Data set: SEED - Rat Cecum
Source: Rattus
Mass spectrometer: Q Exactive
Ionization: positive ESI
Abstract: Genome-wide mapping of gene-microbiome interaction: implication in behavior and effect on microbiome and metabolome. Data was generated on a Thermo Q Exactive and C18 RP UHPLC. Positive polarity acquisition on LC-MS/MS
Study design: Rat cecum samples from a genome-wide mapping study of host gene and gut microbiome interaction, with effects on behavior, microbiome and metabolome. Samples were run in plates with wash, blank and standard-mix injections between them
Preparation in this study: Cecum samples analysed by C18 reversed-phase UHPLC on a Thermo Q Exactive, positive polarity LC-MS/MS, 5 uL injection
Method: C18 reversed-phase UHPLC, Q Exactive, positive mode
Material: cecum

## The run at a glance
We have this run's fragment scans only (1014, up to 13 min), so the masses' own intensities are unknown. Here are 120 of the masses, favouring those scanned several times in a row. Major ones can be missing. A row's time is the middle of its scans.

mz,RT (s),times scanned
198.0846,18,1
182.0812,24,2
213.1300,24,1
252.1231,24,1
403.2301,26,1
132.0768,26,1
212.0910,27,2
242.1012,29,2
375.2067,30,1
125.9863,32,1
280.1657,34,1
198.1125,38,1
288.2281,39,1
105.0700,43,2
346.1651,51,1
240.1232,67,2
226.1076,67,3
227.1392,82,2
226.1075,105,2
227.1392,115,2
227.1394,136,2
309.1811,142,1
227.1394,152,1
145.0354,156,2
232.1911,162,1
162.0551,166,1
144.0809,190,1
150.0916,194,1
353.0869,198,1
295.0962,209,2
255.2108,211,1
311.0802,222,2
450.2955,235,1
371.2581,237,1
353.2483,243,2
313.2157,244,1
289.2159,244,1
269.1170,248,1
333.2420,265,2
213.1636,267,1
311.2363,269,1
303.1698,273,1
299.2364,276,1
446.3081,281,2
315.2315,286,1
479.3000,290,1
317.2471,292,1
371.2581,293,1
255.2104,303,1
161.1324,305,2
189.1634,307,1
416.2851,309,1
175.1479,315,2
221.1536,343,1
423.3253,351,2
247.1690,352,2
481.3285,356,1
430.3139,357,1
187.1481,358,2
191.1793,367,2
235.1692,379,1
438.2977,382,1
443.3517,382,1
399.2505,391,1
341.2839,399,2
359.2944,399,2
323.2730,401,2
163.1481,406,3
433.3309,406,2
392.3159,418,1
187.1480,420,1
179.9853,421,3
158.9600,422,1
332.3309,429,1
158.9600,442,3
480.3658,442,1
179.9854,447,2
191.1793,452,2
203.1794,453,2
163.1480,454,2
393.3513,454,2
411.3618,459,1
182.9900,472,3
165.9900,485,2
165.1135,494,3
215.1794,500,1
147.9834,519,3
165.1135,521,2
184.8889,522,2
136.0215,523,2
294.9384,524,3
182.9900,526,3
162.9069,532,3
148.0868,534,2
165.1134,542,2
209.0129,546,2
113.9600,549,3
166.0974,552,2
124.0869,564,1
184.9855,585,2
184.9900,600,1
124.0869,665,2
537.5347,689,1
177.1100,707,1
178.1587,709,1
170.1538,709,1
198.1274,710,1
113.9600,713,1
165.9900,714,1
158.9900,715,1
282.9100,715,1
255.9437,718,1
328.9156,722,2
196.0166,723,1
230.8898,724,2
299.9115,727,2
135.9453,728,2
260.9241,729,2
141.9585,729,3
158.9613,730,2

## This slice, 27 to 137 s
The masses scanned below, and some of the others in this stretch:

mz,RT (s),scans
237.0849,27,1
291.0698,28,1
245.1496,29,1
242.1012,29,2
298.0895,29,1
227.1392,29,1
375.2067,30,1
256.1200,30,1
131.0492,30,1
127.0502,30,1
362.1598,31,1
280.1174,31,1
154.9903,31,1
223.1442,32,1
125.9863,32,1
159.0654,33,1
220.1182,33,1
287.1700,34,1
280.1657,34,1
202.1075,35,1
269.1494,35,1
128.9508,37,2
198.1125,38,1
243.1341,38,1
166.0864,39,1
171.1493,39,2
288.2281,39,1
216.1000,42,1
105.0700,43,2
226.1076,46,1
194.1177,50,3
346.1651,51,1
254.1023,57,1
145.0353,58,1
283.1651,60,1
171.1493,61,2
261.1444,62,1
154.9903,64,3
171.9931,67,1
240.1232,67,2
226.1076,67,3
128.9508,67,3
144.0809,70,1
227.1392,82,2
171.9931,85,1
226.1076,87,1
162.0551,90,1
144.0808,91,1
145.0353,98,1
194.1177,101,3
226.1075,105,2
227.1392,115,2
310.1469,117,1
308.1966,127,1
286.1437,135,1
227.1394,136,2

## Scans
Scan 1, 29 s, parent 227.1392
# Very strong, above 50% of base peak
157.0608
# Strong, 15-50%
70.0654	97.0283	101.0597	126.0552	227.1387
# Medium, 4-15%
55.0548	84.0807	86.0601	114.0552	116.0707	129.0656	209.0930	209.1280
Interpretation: Likely pentobarbital, CCCC(C)C1(CC)C(=O)NC(=O)NC1=O (C11H18N2O3, [M+H]+). Confidence 0.86.
Structure candidates for C11H18N2O3 [M+H]+, most likely first: pentobarbital, CCCC(C)C1(CC)C(=O)NC(=O)NC1=O: 86%; not listed: 14%

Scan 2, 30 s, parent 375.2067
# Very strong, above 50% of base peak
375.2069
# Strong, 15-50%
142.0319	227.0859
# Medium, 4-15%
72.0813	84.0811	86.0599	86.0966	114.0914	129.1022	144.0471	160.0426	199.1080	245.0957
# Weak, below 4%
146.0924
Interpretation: Tentative composition C15H28N5O6+. The selected precursor is its M+1 isotope peak. Confidence 0.62.

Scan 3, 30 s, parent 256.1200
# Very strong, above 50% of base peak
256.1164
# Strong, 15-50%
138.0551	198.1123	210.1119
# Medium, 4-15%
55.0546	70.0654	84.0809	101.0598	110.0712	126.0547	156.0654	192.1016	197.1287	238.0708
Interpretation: Low-mass fragments fit 138.0551 C7H8NO2+, 110.0712 C5H8N3+, 101.0598 C5H9O2+, 84.0809 C5H10N+, 70.0654 C4H8N+. Possible markers: 84.0809 (lysine or pipecolate immonium), 70.0654 (proline immonium).

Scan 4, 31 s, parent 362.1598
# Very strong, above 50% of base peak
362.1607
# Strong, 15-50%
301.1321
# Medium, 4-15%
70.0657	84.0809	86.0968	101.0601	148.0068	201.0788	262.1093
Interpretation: Low-mass fragments fit 101.0601 C5H9O2+, 86.0968 C5H12N+, 84.0809 C5H10N+, 70.0657 C4H8N+. Possible markers: 86.0968 (leucine or isoleucine immonium), 84.0809 (lysine or pipecolate immonium), 70.0657 (proline immonium).

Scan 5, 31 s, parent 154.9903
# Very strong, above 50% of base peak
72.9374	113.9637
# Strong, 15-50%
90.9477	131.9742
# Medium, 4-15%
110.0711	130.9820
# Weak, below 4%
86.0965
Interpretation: Likely inorganic or metal-containing ion. Confidence 0.80.

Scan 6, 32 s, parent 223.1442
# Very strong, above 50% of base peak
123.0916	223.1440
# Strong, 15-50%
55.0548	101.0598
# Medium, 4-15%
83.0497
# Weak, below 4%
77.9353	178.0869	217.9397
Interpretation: Tentative composition C12H19N2O2+. Confidence 0.84.

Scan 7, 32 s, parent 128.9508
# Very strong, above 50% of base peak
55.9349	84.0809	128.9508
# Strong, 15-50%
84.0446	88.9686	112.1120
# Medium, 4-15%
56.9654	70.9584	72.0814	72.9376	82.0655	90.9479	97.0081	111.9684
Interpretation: Likely inorganic or metal-containing ion. Confidence 0.80.

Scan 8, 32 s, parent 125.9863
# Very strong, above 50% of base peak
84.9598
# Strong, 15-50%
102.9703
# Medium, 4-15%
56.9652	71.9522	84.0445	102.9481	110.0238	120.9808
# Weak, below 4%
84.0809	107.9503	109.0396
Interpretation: Likely calcium adduct ion: CaC3H4NO2+. Confidence 0.65.

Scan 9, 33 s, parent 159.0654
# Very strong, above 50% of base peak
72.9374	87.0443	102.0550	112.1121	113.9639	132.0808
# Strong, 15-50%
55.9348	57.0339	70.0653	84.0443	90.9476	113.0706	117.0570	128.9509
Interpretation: Low-mass fragments fit 113.0706 C5H9N2O+, 102.0550 C4H8NO2+, 87.0443 C4H7O2+, 84.0443 C4H6NO+, 57.0339 C3H5O+. Possible markers: 84.0443 (glutamate or glutamine fragment).

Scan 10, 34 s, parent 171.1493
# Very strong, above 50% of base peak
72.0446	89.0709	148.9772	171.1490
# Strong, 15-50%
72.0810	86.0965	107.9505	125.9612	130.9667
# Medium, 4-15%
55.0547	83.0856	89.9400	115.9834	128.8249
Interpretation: Tentative composition C9H19N2O+. Confidence 0.86.

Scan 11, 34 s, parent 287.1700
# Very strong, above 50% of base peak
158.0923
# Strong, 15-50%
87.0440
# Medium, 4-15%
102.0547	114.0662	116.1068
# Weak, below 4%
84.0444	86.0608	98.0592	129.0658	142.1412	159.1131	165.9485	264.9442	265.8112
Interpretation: Low-mass fragments fit 158.0923 C6H12N3O2+, 116.1068 C6H14NO+, 114.0662 C4H8N3O+, 102.0547 C4H8NO2+, 87.0440 C4H7O2+.

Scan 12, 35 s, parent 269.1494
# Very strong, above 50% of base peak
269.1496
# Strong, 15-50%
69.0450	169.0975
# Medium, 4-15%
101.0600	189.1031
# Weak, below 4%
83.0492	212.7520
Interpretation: Tentative composition C13H21N2O4+. Confidence 0.69.
Structure candidates for C13H21N2O4 [M]+, most likely first: O=C(O)CCCCn1cc[n+](CCCCC(=O)O)c1 (in silico): 17%; not listed: 83%

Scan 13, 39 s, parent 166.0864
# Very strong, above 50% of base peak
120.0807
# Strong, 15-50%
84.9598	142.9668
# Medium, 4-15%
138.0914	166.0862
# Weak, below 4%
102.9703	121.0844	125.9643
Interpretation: Likely Phenylalanine, NC(Cc1ccccc1)C(=O)O (C9H11NO2, [M+H]+). Confidence 0.86. Class: Carboxylic acids and derivatives.
Structure candidates for C9H11NO2 [M+H]+, most likely first: Phenylalanine, NC(Cc1ccccc1)C(=O)O: 86%; not listed: 14%

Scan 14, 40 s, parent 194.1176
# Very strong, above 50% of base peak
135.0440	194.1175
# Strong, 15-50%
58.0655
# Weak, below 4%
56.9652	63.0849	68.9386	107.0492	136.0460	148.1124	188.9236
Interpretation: Tentatively (4-carboxyphenyl)methyl-trimethylazanium, C[N+](C)(C)Cc1ccc(C(=O)O)cc1 (C11H16NO2, [M]+). Confidence 0.57.
Structure candidates for C11H16NO2 [M]+, most likely first: (4-carboxyphenyl)methyl-trimethylazanium, C[N+](C)(C)Cc1ccc(C(=O)O)cc1: 57%; (3-carboxyphenyl)methyl-trimethylazanium, C[N+](C)(C)Cc1cccc(C(=O)O)c1: 6%; not listed: 37%

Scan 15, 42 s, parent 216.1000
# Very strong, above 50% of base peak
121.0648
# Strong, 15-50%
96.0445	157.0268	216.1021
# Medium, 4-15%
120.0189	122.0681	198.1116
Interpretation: Tentative composition C11H15NNaO2+. Another ion of the same compound would help confirm this. Confidence 0.89.

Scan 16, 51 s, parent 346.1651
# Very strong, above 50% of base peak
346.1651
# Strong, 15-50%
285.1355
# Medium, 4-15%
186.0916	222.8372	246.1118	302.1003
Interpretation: Tentative composition C19H24NO5+. This scan alone may not settle the call. Confidence 0.70.
Structure candidates for C19H23NO5 [M+H]+, most likely first: Tretoquinol, COc1cc(CC2NCCc3cc(O)c(O)cc32)cc(OC)c1OC: 12%; not listed: 88%

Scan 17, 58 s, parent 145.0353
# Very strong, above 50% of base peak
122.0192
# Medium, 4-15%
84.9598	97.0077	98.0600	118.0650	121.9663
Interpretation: No confident match or formula.

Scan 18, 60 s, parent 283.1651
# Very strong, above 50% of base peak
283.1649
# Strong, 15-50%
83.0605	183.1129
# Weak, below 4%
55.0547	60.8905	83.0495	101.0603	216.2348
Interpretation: Tentative composition C14H23N2O4+. Confidence 0.62.
Structure candidates for C14H23N2O4 [M]+, most likely first: Cc1n(CCCCC(=O)O)cc[n+]1CCCCC(=O)O (in silico): 16%; not listed: 84%

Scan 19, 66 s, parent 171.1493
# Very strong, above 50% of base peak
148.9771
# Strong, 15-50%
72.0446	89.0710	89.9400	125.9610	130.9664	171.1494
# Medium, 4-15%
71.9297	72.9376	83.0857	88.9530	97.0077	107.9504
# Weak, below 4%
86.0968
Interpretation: Tentative composition C9H19N2O+. Much of the strong signal is not assigned to this ion.

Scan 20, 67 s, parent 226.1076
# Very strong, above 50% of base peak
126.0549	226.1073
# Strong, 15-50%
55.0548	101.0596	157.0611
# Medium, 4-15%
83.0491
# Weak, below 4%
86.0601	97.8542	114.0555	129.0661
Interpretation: Tentative composition C11H16NO4+. Confidence 0.63.
Structure candidates for C11H15NO4 [M+H]+, most likely first: 5-(3-hydroxy-2-methyl-4-oxo-1-pyridinyl)pentanoic acid, Cc1c(O)c(=O)ccn1CCCCC(=O)O: 35%; not listed: 65%

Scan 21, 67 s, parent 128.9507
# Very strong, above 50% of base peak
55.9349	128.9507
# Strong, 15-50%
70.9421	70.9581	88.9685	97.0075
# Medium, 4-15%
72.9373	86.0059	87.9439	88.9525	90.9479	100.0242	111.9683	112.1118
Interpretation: Likely inorganic or metal-containing ion. Confidence 0.80.

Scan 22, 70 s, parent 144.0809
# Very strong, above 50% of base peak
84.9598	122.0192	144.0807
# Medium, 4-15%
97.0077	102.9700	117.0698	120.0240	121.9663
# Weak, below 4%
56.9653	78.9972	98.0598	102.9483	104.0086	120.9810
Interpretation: Likely inorganic or metal-containing ion. This scan alone may not settle the call. Confidence 0.78.

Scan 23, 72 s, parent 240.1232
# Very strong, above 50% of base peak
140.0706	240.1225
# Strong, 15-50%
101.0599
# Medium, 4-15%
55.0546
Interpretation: Tentative composition C12H18NO4+. Confidence 0.58.

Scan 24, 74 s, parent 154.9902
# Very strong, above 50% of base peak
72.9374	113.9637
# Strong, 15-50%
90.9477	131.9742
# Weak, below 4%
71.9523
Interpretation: Likely inorganic or metal-containing ion. Confidence 0.80.

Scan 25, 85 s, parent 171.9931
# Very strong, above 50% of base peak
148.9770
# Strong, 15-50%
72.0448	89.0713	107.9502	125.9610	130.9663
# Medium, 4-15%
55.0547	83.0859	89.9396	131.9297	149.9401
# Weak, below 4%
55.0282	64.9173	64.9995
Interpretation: Likely inorganic or metal-containing ion. Confidence 0.80.

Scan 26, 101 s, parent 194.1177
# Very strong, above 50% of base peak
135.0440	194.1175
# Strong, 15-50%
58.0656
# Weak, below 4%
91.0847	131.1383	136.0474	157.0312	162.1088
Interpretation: Ion formula C11H16NO2+; adduct and structure open. Confidence 1.00.

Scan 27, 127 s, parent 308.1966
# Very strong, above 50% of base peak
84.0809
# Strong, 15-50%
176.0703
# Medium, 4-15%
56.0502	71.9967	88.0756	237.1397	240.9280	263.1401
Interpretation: Ion formula C16H26N3O3+; adduct and structure open. Confidence 0.98.

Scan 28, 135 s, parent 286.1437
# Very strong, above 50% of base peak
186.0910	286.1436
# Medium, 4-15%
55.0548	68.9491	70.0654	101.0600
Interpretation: Ion formula C17H20NO3+; adduct and structure open. Confidence 0.99.

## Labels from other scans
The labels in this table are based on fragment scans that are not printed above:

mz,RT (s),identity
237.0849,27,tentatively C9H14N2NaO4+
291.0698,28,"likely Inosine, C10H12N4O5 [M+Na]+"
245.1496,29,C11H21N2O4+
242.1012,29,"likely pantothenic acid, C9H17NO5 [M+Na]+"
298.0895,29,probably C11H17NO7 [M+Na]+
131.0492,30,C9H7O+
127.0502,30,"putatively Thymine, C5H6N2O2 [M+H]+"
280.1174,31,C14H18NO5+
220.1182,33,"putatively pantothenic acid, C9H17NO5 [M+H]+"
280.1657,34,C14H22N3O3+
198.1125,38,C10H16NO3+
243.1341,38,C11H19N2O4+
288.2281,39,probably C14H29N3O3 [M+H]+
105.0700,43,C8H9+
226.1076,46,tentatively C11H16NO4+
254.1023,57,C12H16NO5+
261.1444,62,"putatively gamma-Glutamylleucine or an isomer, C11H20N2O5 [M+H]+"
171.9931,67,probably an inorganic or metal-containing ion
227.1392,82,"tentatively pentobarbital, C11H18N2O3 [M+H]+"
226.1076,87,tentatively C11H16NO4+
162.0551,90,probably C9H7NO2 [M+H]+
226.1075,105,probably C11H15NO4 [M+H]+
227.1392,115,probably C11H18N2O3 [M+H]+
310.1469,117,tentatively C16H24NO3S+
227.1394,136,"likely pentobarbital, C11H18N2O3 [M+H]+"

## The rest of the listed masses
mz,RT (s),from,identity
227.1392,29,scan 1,"likely pentobarbital, C11H18N2O3 [M+H]+"
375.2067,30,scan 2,perhaps an isotope peak of C15H28N5O6+
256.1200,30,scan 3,not assigned
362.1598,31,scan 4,not assigned
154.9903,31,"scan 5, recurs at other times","probably an inorganic or metal-containing ion (perhaps background, or a peak's tail)"
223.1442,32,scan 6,tentatively C12H19N2O2+
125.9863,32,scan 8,probably a calcium adduct ion
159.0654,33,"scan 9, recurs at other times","not assigned (perhaps background, or a peak's tail)"
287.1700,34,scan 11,not assigned
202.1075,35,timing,probably [M+H-H2O]+ of the molecule that gives 220.1182 (putatively pantothenic acid)
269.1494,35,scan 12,tentatively C13H21N2O4+
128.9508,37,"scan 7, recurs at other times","probably an inorganic or metal-containing ion (perhaps background, or a peak's tail)"
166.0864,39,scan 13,"likely Phenylalanine, C9H11NO2 [M+H]+"
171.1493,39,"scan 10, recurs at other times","tentatively C9H19N2O+ (perhaps background, or a peak's tail)"
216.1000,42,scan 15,tentatively C11H15NNaO2+
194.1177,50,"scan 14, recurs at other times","tentatively (4-carboxyphenyl)methyl-trimethylazanium, C11H16NO2 [M]+, usually a lab contaminant (perhaps background, or a peak's tail)"
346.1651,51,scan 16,tentatively C19H24NO5+
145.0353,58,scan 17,not assigned
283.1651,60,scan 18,tentatively C14H23N2O4+
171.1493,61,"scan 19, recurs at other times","tentatively C9H19N2O+ (the spectrum may be mixed) (perhaps background, or a peak's tail)"
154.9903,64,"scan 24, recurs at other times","probably an inorganic or metal-containing ion (perhaps background, or a peak's tail)"
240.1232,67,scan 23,tentatively C12H18NO4+
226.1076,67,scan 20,tentatively C11H16NO4+
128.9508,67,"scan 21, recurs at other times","probably an inorganic or metal-containing ion (perhaps background, or a peak's tail)"
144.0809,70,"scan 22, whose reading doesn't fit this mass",not assigned
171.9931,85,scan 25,probably an inorganic or metal-containing ion
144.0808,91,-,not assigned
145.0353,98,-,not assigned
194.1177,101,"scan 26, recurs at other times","C11H16NO2+ (perhaps background, or a peak's tail)"
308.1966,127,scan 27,C16H26N3O3+
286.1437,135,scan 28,C17H20NO3+

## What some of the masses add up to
- At 33 s, 2 masses probably come from one molecule, putatively pantothenic acid (C9H17NO5): 220.1182 [M+H]+ and 202.1075 [M+H-H2O]+.